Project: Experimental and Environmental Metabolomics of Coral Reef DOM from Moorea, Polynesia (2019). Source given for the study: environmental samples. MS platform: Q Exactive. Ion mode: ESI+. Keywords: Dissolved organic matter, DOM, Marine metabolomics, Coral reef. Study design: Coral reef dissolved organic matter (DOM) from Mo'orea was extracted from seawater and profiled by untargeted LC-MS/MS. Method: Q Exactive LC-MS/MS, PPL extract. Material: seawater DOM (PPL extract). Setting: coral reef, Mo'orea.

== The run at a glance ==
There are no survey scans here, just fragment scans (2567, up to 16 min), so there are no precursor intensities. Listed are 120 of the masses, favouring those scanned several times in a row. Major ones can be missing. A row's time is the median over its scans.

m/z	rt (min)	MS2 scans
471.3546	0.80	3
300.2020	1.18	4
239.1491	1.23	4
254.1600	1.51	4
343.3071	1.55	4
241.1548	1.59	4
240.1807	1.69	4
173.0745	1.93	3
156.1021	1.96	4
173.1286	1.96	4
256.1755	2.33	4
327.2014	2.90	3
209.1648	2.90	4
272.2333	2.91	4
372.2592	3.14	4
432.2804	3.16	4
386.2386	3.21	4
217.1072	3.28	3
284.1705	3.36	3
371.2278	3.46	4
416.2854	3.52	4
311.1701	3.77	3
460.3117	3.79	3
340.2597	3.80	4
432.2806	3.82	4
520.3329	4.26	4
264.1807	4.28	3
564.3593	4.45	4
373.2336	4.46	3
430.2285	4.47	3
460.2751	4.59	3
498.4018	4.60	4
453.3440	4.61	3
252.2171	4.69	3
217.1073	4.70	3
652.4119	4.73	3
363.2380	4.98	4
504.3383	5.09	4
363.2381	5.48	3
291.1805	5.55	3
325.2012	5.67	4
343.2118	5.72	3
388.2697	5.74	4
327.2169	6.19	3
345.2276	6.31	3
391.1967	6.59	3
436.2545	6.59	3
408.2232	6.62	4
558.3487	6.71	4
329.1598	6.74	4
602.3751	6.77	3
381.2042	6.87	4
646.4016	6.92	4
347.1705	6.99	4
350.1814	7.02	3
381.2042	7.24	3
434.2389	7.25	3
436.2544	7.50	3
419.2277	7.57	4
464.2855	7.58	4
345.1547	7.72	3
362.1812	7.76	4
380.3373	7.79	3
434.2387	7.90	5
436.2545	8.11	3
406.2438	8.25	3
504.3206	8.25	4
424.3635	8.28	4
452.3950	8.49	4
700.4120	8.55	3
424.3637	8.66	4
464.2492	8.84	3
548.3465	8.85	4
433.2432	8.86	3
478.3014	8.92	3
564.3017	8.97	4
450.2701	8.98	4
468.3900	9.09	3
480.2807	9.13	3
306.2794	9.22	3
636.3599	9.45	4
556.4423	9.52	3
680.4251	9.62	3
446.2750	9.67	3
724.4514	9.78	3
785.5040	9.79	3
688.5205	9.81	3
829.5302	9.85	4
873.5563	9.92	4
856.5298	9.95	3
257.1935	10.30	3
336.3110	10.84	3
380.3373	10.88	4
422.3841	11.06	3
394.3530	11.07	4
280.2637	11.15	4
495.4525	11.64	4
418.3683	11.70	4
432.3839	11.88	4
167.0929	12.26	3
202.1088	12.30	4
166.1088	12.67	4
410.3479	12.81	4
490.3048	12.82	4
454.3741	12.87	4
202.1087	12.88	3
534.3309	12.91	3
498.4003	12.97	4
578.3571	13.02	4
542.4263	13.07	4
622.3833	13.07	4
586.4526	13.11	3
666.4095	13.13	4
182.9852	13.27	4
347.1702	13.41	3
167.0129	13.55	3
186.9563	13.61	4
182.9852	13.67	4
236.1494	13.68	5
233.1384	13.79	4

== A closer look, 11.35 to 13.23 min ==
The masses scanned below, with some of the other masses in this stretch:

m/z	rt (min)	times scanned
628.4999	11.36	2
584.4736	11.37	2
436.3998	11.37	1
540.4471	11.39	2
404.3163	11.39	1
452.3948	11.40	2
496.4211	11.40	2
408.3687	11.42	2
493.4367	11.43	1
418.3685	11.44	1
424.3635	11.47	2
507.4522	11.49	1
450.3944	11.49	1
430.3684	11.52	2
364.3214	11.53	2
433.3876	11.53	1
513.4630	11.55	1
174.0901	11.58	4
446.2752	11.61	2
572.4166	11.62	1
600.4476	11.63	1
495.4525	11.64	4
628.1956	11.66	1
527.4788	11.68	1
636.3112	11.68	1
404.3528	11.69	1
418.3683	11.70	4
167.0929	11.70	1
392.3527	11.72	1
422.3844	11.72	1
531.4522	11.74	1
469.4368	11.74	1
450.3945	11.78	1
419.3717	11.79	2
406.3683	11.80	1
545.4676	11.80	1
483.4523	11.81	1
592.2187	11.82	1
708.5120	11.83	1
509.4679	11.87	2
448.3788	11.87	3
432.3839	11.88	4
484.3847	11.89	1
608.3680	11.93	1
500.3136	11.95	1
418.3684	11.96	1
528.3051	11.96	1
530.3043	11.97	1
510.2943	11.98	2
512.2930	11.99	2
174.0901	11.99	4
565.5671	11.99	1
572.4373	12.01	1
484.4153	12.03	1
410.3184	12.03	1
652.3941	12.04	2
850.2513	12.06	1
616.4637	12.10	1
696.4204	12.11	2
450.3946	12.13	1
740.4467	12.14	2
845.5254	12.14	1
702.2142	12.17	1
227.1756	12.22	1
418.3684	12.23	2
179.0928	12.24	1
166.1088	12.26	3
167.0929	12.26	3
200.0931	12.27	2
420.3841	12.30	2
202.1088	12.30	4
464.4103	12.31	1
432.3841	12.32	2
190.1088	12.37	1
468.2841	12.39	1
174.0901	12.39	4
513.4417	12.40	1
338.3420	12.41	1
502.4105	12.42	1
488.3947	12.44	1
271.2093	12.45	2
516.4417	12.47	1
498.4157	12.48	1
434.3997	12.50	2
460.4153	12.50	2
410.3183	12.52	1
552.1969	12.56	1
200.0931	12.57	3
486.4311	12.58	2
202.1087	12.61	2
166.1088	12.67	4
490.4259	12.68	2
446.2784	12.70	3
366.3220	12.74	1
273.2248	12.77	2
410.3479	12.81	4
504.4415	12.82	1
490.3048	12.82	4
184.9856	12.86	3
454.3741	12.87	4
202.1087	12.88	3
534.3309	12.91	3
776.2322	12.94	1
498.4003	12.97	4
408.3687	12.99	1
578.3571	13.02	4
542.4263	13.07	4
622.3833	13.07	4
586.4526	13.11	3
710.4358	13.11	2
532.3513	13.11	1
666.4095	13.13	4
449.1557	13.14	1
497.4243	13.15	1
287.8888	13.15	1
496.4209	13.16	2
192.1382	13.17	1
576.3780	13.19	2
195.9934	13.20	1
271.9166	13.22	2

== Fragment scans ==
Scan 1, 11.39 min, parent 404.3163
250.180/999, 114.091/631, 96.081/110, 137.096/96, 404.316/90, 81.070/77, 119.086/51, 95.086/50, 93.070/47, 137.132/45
Ion formula C25H42NO3+; adduct and structure open. Confidence 0.97.
Fragment ions: 404.316 C25H42NO3+ (precursor); 250.180 C15H24NO2+; 137.132 C10H17+; 137.096 C9H13O+; 119.086 C9H11+; 114.091 C6H12NO+; 96.081 C6H10N+; 95.086 C7H11+; 93.070 C7H9+; 81.070 C6H9+

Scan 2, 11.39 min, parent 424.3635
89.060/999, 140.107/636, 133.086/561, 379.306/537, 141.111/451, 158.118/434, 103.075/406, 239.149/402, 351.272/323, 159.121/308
Best ion formula, uncertain: C22H50NO6+. Confidence 0.82. Class: Organooxygen compounds.
Fragment ions: 379.306 C20H43O6+ loss of C2H7N; 239.149 C10H23O6+; 158.118 C8H16NO2+; 103.075 C5H11O2+

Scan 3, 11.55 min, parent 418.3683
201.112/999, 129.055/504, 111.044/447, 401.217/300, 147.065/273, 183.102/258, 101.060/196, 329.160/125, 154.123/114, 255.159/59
Ion formula C27H48NO2+; adduct and structure open. Another ion of the same compound would help confirm this. Much of the strong signal is not assigned to this ion.

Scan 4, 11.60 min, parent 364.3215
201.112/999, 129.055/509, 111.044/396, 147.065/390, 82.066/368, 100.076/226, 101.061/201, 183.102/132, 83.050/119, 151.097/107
Ion formula C23H42NO2+; adduct and structure open. A better scan would help confirm this. Much of the strong signal is not assigned to this ion.

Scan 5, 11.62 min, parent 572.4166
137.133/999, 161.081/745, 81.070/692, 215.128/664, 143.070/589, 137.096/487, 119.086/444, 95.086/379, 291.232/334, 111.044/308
Formula candidates: C31H58NO8+ 0.80. If C31H58NO8+: peaks explained: 291.232 C19H31O2+, 215.128 C11H19O4+, 161.081 C7H13O4+, 143.070 C7H11O3+, 137.133 C10H17+, 137.096 C9H13O+, 119.086 C9H11+, 111.044 C6H7O2+, 95.086 C7H11+, 81.070 C6H9+.

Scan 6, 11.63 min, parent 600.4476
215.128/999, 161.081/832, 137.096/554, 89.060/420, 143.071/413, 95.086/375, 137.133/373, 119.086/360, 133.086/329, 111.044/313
Best ion formula, uncertain: C33H62NO8+. The call may need more than this one scan. Confidence 0.62.
Fragment ions: 215.128 C11H19O4+; 161.081 C7H13O4+; 143.071 C7H11O3+; 137.133 C10H17+; 137.096 C9H13O+; 119.086 C9H11+; 111.044 C6H7O2+; 95.086 C7H11+

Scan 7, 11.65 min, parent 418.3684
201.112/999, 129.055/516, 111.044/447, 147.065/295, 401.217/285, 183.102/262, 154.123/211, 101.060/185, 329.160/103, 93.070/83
Ion formula C27H48NO2+; adduct and structure open. Another ion of the same compound would help confirm this. Much of the strong signal is not assigned to this ion.

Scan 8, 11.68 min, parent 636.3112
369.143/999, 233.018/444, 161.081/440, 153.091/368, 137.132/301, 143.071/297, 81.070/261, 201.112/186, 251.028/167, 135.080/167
Small ions: 161.081 C7H13O4+, 153.091 C9H13O2+, 143.071 C7H11O3+, 137.132 C10H17+, 135.080 C9H11O+, 81.070 C6H9+.

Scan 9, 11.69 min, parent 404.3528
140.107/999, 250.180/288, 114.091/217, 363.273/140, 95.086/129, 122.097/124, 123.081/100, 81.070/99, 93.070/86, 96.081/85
Ion formula C26H46NO2+; adduct and structure open. Confidence 0.96.
Fragment ions: 250.180 C15H24NO2+; 140.107 C8H14NO+; 123.081 C8H11O+; 122.097 C8H12N+; 114.091 C6H12NO+; 96.081 C6H10N+; 95.086 C7H11+; 93.070 C7H9+; 81.070 C6H9+

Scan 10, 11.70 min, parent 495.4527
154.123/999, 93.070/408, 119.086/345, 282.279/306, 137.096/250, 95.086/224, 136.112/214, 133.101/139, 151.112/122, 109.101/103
Best ion formula, uncertain: C30H59N2O3+. Another ion of the same compound would help confirm this. Confidence 0.79.
Fragment ions: 282.279 C18H36NO+; 154.123 C9H16NO+; 151.112 C10H15O+; 137.096 C9H13O+; 136.112 C9H14N+; 119.086 C9H11+; 109.101 C8H13+; 95.086 C7H11+; 93.070 C7H9+

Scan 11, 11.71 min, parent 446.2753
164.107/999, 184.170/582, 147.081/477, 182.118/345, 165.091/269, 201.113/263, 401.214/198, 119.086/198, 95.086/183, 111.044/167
Best ion formula, uncertain: C22H40NO8+. A better scan would help confirm this. Confidence 0.71.
Fragment ions: 201.113 C10H17O4+; 184.170 C11H22NO+; 182.118 C10H16NO2+; 165.091 C10H13O2+; 164.107 C10H14NO+; 147.081 C10H11O+; 119.086 C9H11+; 111.044 C6H7O2+; 95.086 C7H11+

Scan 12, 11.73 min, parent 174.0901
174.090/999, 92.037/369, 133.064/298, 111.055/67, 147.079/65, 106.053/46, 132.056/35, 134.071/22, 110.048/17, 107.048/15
Neutral losses: HCN to 147.079. Small ions: 134.071 C7H8N3+, 132.056 C7H6N3+.

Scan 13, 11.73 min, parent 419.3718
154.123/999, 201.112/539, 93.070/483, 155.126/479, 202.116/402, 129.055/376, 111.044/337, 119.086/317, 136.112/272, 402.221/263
Small ions: 154.123 C9H16NO+, 136.112 C9H14N+, 129.055 C6H9O3+, 119.086 C9H11+, 111.044 C6H7O2+, 93.070 C7H9+.

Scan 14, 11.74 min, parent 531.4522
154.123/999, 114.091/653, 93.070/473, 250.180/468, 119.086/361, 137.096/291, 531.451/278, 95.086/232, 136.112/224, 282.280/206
Best ion formula, uncertain: C33H59N2O3+. Confidence 0.57.
Fragment ions: 531.451 C33H59N2O3+ (precursor); 282.280 C18H36NO+; 250.180 C15H24NO2+; 154.123 C9H16NO+; 137.096 C9H13O+; 136.112 C9H14N+; 119.086 C9H11+; 114.091 C6H12NO+; 95.086 C7H11+; 93.070 C7H9+

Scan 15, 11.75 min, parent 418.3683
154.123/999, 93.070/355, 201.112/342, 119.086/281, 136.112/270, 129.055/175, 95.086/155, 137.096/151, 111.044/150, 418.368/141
Best ion formula, uncertain: C27H48NO2+. Confidence 0.60.
Fragment ions: 418.368 C27H48NO2+ (precursor); 154.123 C9H16NO+; 137.096 C9H13O+; 136.112 C9H14N+; 119.086 C9H11+; 111.044 C6H7O2+; 95.086 C7H11+; 93.070 C7H9+

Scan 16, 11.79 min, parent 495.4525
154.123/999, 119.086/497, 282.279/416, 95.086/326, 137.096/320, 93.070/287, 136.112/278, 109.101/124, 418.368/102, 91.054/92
Best ion formula, uncertain: C30H59N2O3+. Another ion of the same compound would help confirm this. Confidence 0.87.
Fragment ions: 418.368 C27H48NO2+; 282.279 C18H36NO+; 154.123 C9H16NO+; 137.096 C9H13O+; 136.112 C9H14N+; 119.086 C9H11+; 109.101 C8H13+; 95.086 C7H11+; 93.070 C7H9+; 91.054 C7H7+

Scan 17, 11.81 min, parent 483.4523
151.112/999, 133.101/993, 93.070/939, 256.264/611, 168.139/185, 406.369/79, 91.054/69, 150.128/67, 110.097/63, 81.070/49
Ion formula C29H59N2O3+; adduct and structure open. Another ion of the same compound would help confirm this. Confidence 0.92.
Fragment ions: 406.369 C26H48NO2+; 256.264 C16H34NO+; 168.139 C10H18NO+; 151.112 C10H15O+; 150.128 C10H16N+; 110.097 C7H12N+; 93.070 C7H9+; 91.054 C7H7+; 81.070 C6H9+

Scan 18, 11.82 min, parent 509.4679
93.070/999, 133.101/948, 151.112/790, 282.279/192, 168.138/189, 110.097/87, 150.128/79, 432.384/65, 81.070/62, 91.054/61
Best ion formula, uncertain: C31H61N2O3+. Another ion of the same compound would help confirm this. Confidence 0.87.
Fragment ions: 432.384 C28H50NO2+; 282.279 C18H36NO+; 168.138 C10H18NO+; 151.112 C10H15O+; 150.128 C10H16N+; 110.097 C7H12N+; 93.070 C7H9+; 91.054 C7H7+; 81.070 C6H9+

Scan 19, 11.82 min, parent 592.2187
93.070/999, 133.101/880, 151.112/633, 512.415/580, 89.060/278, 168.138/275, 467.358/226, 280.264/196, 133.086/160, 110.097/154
Small ions: 168.138 C10H18NO+, 151.112 C10H15O+, 110.097 C7H12N+, 93.070 C7H9+, 89.060 C4H9O2+. Formula candidates: C32H34NO10+ 0.46.

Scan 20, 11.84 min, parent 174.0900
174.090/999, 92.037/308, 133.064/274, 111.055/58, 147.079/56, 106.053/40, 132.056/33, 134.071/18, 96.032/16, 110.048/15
Neutral losses: HCN to 147.079. Small ions: 134.071 C7H8N3+, 132.056 C7H6N3+.

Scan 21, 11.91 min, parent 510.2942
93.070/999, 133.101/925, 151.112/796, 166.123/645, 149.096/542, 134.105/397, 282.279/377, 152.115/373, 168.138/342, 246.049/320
Small ions: 168.138 C10H18NO+, 166.123 C10H16NO+, 151.112 C10H15O+, 149.096 C10H13O+, 93.070 C7H9+. Formula candidates: C27H41N3NaO5+ 0.08.

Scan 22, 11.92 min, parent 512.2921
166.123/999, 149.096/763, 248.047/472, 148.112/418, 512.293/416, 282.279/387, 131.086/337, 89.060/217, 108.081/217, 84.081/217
Small ions: 166.123 C10H16NO+, 149.096 C10H13O+, 148.112 C10H14N+, 131.086 C10H11+, 108.081 C7H10N+, 89.060 C4H9O2+, 84.081 C5H10N+.

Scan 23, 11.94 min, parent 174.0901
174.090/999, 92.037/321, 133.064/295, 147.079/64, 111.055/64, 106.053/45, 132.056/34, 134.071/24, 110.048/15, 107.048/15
Neutral losses: HCN to 147.079. Small ions: 134.071 C7H8N3+, 132.056 C7H6N3+.

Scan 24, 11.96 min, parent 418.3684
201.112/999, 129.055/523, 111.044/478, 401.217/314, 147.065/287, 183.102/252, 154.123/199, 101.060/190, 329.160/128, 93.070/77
Ion formula C27H48NO2+; adduct and structure open. A better scan would help confirm this. Much of the strong signal is not assigned to this ion.

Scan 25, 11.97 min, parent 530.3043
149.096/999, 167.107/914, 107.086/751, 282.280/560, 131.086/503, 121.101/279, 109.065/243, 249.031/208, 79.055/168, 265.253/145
Small ions: 167.107 C10H15O2+, 149.096 C10H13O+, 131.086 C10H11+, 121.101 C9H13+, 109.065 C7H9O+, 107.086 C8H11+, 79.055 C6H7+.

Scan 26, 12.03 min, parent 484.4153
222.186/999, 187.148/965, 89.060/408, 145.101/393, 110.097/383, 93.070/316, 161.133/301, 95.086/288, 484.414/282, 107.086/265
Best ion formula, uncertain: C32H54NO2+. Another ion of the same compound would help confirm this. Confidence 0.86.
Fragment ions: 484.414 C32H54NO2+ (precursor); 222.186 C14H24NO+; 187.148 C14H19+; 161.133 C12H17+; 145.101 C11H13+; 110.097 C7H12N+; 107.086 C8H11+; 95.086 C7H11+; 93.070 C7H9+

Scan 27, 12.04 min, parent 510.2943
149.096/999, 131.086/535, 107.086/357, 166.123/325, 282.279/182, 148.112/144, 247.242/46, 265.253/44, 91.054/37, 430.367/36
Small ions: 166.123 C10H16NO+, 149.096 C10H13O+, 148.112 C10H14N+, 131.086 C10H11+, 107.086 C8H11+.

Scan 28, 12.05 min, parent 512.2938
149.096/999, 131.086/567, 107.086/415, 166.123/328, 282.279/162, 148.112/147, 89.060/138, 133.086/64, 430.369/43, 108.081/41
Small ions: 166.123 C10H16NO+, 149.096 C10H13O+, 148.112 C10H14N+, 131.086 C10H11+, 107.086 C8H11+, 89.060 C4H9O2+.

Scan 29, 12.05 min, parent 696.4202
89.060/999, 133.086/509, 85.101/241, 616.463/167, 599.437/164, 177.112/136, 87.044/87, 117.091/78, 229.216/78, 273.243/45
Neutral losses: SO3 to 616.463. Small ions: 117.091 C6H13O2+, 89.060 C4H9O2+, 87.044 C4H7O2+, 85.101 C6H13+.

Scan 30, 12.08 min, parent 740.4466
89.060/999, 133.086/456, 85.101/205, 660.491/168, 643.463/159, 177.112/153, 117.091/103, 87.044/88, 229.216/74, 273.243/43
Neutral losses: SO3 to 660.491. Small ions: 117.091 C6H13O2+, 89.060 C4H9O2+, 87.044 C4H7O2+, 85.101 C6H13+.

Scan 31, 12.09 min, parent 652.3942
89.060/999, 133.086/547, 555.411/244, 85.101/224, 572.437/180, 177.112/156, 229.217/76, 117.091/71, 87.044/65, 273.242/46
Neutral losses: SO3 to 572.437. Small ions: 117.091 C6H13O2+, 89.060 C4H9O2+, 87.044 C4H7O2+, 85.101 C6H13+.

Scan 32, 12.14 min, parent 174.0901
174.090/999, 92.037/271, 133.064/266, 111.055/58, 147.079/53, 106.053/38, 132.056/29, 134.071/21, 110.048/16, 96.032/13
Neutral losses: HCN to 147.079. Small ions: 134.071 C7H8N3+, 132.056 C7H6N3+.

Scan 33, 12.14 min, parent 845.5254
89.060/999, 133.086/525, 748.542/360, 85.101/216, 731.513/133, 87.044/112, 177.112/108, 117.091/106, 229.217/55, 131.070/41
Small ions: 117.091 C6H13O2+, 89.060 C4H9O2+, 87.044 C4H7O2+, 85.101 C6H13+.

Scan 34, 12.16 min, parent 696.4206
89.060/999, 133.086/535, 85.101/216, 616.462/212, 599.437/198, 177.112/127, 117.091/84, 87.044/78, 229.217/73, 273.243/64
Small ions: 117.091 C6H13O2+, 89.060 C4H9O2+, 87.044 C4H7O2+, 85.101 C6H13+.

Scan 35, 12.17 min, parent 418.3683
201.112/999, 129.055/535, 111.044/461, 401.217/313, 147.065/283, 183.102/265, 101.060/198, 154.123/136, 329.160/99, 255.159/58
Ion formula C27H48NO2+; adduct and structure open. A better scan would help confirm this. Much of the strong signal is not assigned to this ion.

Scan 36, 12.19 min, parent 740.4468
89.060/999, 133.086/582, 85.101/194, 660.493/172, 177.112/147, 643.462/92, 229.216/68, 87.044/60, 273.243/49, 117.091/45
Small ions: 89.060 C4H9O2+, 87.044 C4H7O2+, 85.101 C6H13+.

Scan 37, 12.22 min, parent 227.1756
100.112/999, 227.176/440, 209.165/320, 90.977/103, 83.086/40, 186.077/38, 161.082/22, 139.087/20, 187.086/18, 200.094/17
Tentatively 1,8-diazacyclotetradecane-2,7-dione, O=C1CCCCC(=O)NCCCCCCN1 (C12H22N2O2, [M+H]+). Confidence 0.65.
Chance of each structure for C12H22N2O2 [M+H]+: 1,8-diazacyclotetradecane-2,7-dione, O=C1CCCCC(=O)NCCCCCCN1 (65%); something else (35%)
Fragment ions: 227.176 C12H23N2O2+ (precursor); 209.165 C12H21N2O+ loss of H2O; 100.112 C6H14N+; 83.086 C6H11+

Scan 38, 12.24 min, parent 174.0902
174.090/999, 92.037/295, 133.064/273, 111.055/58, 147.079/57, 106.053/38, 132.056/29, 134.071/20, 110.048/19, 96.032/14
Neutral losses: HCN to 147.079. Small ions: 134.071 C7H8N3+, 132.056 C7H6N3+.

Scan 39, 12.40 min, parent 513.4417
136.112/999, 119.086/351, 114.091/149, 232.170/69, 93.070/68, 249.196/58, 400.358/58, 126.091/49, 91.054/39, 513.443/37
Level 4: C33H56N2O2 | [M+H]+.
Fragment ions: 513.443 C33H57N2O2+ (precursor); 400.358 C27H46NO+; 249.196 C15H25N2O+; 232.170 C15H22NO+; 136.112 C9H14N+; 126.091 C7H12NO+; 119.086 C9H11+; 114.091 C6H12NO+; 93.070 C7H9+

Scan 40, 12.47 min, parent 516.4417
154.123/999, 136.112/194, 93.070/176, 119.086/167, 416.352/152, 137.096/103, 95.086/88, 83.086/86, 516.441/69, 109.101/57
Ion formula C33H58NO3+; adduct and structure open. Confidence 0.97.
Fragment ions: 516.441 C33H58NO3+ (precursor); 416.352 C27H46NO2+; 154.123 C9H16NO+; 137.096 C9H13O+; 136.112 C9H14N+; 119.086 C9H11+; 109.101 C8H13+; 95.086 C7H11+; 93.070 C7H9+; 83.086 C6H11+

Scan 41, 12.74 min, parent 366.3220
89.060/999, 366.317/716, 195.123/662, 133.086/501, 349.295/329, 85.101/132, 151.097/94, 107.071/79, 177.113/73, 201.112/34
Neutral losses: NH3 to 349.295. Small ions: 151.097 C6H15O4+, 107.071 C4H11O3+, 89.060 C4H9O2+, 85.101 C6H13+.

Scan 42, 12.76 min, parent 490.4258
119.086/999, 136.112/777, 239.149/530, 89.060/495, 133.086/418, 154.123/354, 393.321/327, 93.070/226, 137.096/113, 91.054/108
Best ion formula, uncertain: C31H56NO3+. Confidence 0.72.
Fragment ions: 154.123 C9H16NO+; 137.096 C9H13O+; 136.112 C9H14N+; 119.086 C9H11+; 93.070 C7H9+; 91.054 C7H7+

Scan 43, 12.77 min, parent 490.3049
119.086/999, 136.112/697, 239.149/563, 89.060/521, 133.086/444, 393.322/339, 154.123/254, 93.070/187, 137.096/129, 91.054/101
Small ions: 154.123 C9H16NO+, 137.096 C9H13O+, 136.112 C9H14N+, 119.086 C9H11+, 93.070 C7H9+, 91.054 C7H7+, 89.060 C4H9O2+.

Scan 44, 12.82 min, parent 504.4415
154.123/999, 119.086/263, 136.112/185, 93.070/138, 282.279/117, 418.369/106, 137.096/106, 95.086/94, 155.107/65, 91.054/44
Ion formula C32H58NO3+; adduct and structure open. Confidence 0.96.
Fragment ions: 418.369 C27H48NO2+ loss of C5H10O; 282.279 C18H36NO+; 155.107 C9H15O2+; 154.123 C9H16NO+; 137.096 C9H13O+; 136.112 C9H14N+; 119.086 C9H11+; 95.086 C7H11+; 93.070 C7H9+; 91.054 C7H7+

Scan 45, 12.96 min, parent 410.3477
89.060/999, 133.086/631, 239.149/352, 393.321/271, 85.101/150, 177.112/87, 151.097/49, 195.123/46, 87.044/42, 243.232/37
Tentatively 2-[2-[2-[2-(2-undecoxyethoxy)ethoxy]ethoxy]ethoxy]ethanol, CCCCCCCCCCCOCCOCCOCCOCCOCCO or a related isomer (C21H44O6, [M+NH4]+). Confidence 0.66. Class: Organooxygen compounds.
Fragment ions: 393.321 C21H45O6+ loss of NH3; 239.149 C10H23O6+; 195.123 C8H19O5+; 151.097 C6H15O4+; 87.044 C4H7O2+; 85.101 C6H13+

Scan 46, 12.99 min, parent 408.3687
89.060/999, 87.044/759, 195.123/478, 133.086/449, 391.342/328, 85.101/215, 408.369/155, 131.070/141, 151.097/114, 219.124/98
Tentatively 2-[2-[2-(2-tetradecoxyethoxy)ethoxy]ethoxy]ethanol, CCCCCCCCCCCCCCOCCOCCOCCOCCO or a related isomer (C22H46O5, [M+NH4]+). Confidence 0.60. Class: Organooxygen compounds.
Fragment ions: 408.369 C22H50NO5+ (precursor); 391.342 C22H47O5+ loss of NH3; 195.123 C8H19O5+; 151.097 C6H15O4+; 131.070 C6H11O3+; 87.044 C4H7O2+; 85.101 C6H13+

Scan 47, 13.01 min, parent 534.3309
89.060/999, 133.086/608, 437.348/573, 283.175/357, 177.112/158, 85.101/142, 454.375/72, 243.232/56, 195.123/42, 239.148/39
Likely formula C23H48O10S ([M+NH4]+, ion C23H52NO10S+). Confidence 0.92. Class: Organic sulfuric acids and derivatives.
Chance of each structure for C23H48O10S [M+NH4]+: CCCCCCCCCCCOCCOCCOCCOCCOCCOCCOS(=O)(=O)O (in silico) (19%); something else (81%)
Fragment ions: 437.348 C23H49O7+ loss of H3NO3S; 283.175 C12H27O7+; 243.232 C15H31O2+; 195.123 C8H19O5+; 177.112 C8H17O4+; 89.060 C4H9O2+; 85.101 C6H13+

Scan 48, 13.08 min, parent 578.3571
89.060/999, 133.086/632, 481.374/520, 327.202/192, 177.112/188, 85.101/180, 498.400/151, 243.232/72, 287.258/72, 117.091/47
Likely formula C25H52O11S ([M+NH4]+, ion C25H56NO11S+). Confidence 0.95. Class: Organic sulfuric acids and derivatives.
Chance of each structure for C25H52O11S [M+NH4]+: CCCCCCCCCCCOCCOCCOCCOCCOCCOCCOCCOS(=O)(=O)O (50%); something else (50%)
Fragment ions: 481.374 C25H53O8+ loss of H3NO3S; 327.202 C14H31O8+; 287.258 C17H35O3+; 243.232 C15H31O2+; 177.112 C8H17O4+; 117.091 C6H13O2+; 89.060 C4H9O2+; 85.101 C6H13+

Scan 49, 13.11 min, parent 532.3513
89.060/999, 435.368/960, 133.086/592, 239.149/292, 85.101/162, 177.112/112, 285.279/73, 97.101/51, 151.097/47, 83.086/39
Tentatively CCCCCCCCCCCCCCOCCOCCOCCOCCOCCOS(=O)(=O)O or a related isomer (C24H50O9S, [M+NH4]+). Confidence 0.58. Class: Organic sulfuric acids and derivatives.
Fragment ions: 435.368 C24H51O6+ loss of H3NO3S; 285.279 C18H37O2+; 239.149 C10H23O6+; 177.112 C8H17O4+; 151.097 C6H15O4+; 97.101 C7H13+; 89.060 C4H9O2+; 85.101 C6H13+

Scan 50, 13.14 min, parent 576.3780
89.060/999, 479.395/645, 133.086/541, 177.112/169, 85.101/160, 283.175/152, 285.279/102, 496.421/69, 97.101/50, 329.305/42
Likely formula C26H54O10S ([M+NH4]+, ion C26H58NO10S+). Confidence 0.96. Class: Organic sulfuric acids and derivatives.
Fragment ions: 479.395 C26H55O7+ loss of H3NO3S; 329.305 C20H41O3+; 285.279 C18H37O2+; 283.175 C12H27O7+; 177.112 C8H17O4+; 97.101 C7H13+; 89.060 C4H9O2+; 85.101 C6H13+

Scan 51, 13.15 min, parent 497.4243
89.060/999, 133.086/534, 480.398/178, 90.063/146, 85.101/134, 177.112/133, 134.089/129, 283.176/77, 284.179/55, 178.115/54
Tentatively 3,6,9,12,15,18-Hexaoxadotriacontan-1-ol, CCCCCCCCCCCCCCOCCOCCOCCOCCOCCOCCO or a related isomer (C26H54O7, [M+NH4]+). Confidence 0.52. Class: Organooxygen compounds. What was isolated is the M+1 isotope of that ion.

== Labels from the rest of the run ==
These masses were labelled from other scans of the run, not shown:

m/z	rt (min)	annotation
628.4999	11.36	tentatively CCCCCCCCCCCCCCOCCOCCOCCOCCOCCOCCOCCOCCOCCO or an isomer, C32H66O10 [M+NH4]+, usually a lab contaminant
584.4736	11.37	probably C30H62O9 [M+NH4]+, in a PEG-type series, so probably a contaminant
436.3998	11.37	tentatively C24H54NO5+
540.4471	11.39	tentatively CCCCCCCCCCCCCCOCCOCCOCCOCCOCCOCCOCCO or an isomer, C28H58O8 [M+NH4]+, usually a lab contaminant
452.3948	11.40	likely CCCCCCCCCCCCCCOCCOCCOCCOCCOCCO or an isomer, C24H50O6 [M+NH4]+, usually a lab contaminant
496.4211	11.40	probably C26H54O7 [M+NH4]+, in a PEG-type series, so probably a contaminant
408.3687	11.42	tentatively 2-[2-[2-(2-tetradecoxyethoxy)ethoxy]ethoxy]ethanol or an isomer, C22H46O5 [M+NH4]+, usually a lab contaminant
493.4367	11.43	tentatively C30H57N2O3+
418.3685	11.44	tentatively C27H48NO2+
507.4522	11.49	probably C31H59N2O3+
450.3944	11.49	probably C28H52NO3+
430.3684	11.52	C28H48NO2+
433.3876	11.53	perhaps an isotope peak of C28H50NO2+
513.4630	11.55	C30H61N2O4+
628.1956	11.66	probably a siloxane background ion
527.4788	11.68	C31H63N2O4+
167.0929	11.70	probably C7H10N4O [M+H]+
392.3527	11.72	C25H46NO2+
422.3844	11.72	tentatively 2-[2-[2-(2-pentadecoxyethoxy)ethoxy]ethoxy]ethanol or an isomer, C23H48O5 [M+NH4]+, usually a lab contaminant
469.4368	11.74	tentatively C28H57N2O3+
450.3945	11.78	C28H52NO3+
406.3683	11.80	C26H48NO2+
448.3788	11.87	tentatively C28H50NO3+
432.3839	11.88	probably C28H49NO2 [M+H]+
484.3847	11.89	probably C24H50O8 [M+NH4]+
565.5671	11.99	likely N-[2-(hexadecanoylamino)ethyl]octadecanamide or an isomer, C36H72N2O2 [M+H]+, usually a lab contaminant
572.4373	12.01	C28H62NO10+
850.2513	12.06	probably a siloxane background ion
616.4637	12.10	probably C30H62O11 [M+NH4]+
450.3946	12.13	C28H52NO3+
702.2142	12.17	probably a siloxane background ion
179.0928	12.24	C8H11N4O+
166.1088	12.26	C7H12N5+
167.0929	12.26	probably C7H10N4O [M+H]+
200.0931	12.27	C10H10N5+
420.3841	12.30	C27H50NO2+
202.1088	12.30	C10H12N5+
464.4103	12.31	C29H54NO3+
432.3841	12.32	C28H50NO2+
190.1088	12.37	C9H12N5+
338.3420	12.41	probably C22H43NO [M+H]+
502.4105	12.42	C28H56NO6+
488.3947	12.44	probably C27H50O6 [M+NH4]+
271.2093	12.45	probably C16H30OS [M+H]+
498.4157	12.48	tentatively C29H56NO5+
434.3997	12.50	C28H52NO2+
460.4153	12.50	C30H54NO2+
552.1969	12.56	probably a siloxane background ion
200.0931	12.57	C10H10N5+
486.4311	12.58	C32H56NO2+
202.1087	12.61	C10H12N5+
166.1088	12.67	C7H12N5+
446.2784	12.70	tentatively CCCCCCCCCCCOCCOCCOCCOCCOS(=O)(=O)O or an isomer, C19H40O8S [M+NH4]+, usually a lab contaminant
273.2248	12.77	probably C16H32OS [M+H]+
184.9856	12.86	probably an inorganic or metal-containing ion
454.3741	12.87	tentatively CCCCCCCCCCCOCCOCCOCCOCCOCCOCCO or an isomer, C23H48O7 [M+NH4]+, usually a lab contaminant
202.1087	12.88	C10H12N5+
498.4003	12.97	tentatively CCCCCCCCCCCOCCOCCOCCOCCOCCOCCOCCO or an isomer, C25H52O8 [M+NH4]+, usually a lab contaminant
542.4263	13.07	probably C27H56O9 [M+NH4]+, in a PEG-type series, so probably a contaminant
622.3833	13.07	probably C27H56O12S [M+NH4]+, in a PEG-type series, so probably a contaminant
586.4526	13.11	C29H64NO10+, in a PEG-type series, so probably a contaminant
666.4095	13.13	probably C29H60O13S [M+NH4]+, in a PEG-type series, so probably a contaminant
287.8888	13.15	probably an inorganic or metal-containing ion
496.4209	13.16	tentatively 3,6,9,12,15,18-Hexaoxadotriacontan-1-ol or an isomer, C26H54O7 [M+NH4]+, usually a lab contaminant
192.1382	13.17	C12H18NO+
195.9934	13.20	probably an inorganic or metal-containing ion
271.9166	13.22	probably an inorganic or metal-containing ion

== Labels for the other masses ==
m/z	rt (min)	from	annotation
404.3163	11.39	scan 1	C25H42NO3+
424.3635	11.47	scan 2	tentatively C22H50NO6+, in a PEG-type series, so probably a contaminant
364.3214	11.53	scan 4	probably C23H42NO2+ (the spectrum may be mixed)
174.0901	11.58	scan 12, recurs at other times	unknown (perhaps background, or a peak's tail)
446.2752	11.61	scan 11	tentatively C22H40NO8+
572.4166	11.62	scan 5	unknown
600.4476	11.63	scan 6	tentatively C33H62NO8+
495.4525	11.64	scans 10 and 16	tentatively C30H59N2O3+
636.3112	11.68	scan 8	unknown
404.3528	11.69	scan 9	C26H46NO2+
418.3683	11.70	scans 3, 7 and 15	probably C27H48NO2+ (the spectrum may be mixed)
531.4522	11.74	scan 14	tentatively C33H59N2O3+
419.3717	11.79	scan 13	unknown
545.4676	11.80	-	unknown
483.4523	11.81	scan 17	probably C29H59N2O3+
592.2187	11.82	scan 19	unknown
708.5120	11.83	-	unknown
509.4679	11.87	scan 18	tentatively C31H61N2O3+
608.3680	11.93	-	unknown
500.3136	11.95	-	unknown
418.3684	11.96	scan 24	probably C27H48NO2+ (the spectrum may be mixed)
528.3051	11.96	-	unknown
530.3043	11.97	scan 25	unknown
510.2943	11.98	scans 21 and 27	unknown
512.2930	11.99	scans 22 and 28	unknown
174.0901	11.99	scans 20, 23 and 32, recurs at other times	unknown (perhaps background, or a peak's tail)
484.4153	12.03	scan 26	tentatively C32H54NO2+
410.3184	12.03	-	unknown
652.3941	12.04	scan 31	unknown
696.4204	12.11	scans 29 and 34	unknown
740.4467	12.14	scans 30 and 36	unknown
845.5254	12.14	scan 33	unknown
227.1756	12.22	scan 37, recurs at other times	tentatively 1,8-diazacyclotetradecane-2,7-dione, C12H22N2O2 [M+H]+, usually a lab contaminant (perhaps background, or a peak's tail)
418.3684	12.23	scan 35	probably C27H48NO2+ (the spectrum may be mixed)
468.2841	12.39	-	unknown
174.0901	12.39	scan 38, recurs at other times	unknown (perhaps background, or a peak's tail)
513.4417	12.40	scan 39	probably C33H56N2O2 [M+H]+
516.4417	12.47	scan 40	C33H58NO3+
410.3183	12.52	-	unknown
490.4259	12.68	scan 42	tentatively C31H56NO3+
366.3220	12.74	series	probably an ethoxylated polymer, one of a series with steps of C2H4O
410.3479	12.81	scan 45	tentatively 2-[2-[2-[2-(2-undecoxyethoxy)ethoxy]ethoxy]ethoxy]ethanol or an isomer, C21H44O6 [M+NH4]+, usually a lab contaminant
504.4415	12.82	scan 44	C32H58NO3+
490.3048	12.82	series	probably an ethoxylated polymer, one of a series with steps of C2H4O
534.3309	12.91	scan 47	probably C23H48O10S [M+NH4]+, in a PEG-type series, so probably a contaminant
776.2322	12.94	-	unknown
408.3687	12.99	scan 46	tentatively 2-[2-[2-(2-tetradecoxyethoxy)ethoxy]ethoxy]ethanol or an isomer, C22H46O5 [M+NH4]+, usually a lab contaminant
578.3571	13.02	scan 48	probably C25H52O11S [M+NH4]+, in a PEG-type series, so probably a contaminant
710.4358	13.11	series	probably an ethoxylated polymer, one of a series with steps of C2H4O
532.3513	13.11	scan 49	tentatively CCCCCCCCCCCCCCOCCOCCOCCOCCOCCOS(=O)(=O)O or an isomer, C24H50O9S [M+NH4]+, usually a lab contaminant
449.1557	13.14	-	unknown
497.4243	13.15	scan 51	perhaps an isotope peak of C26H58NO7+
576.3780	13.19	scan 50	probably C26H54O10S [M+NH4]+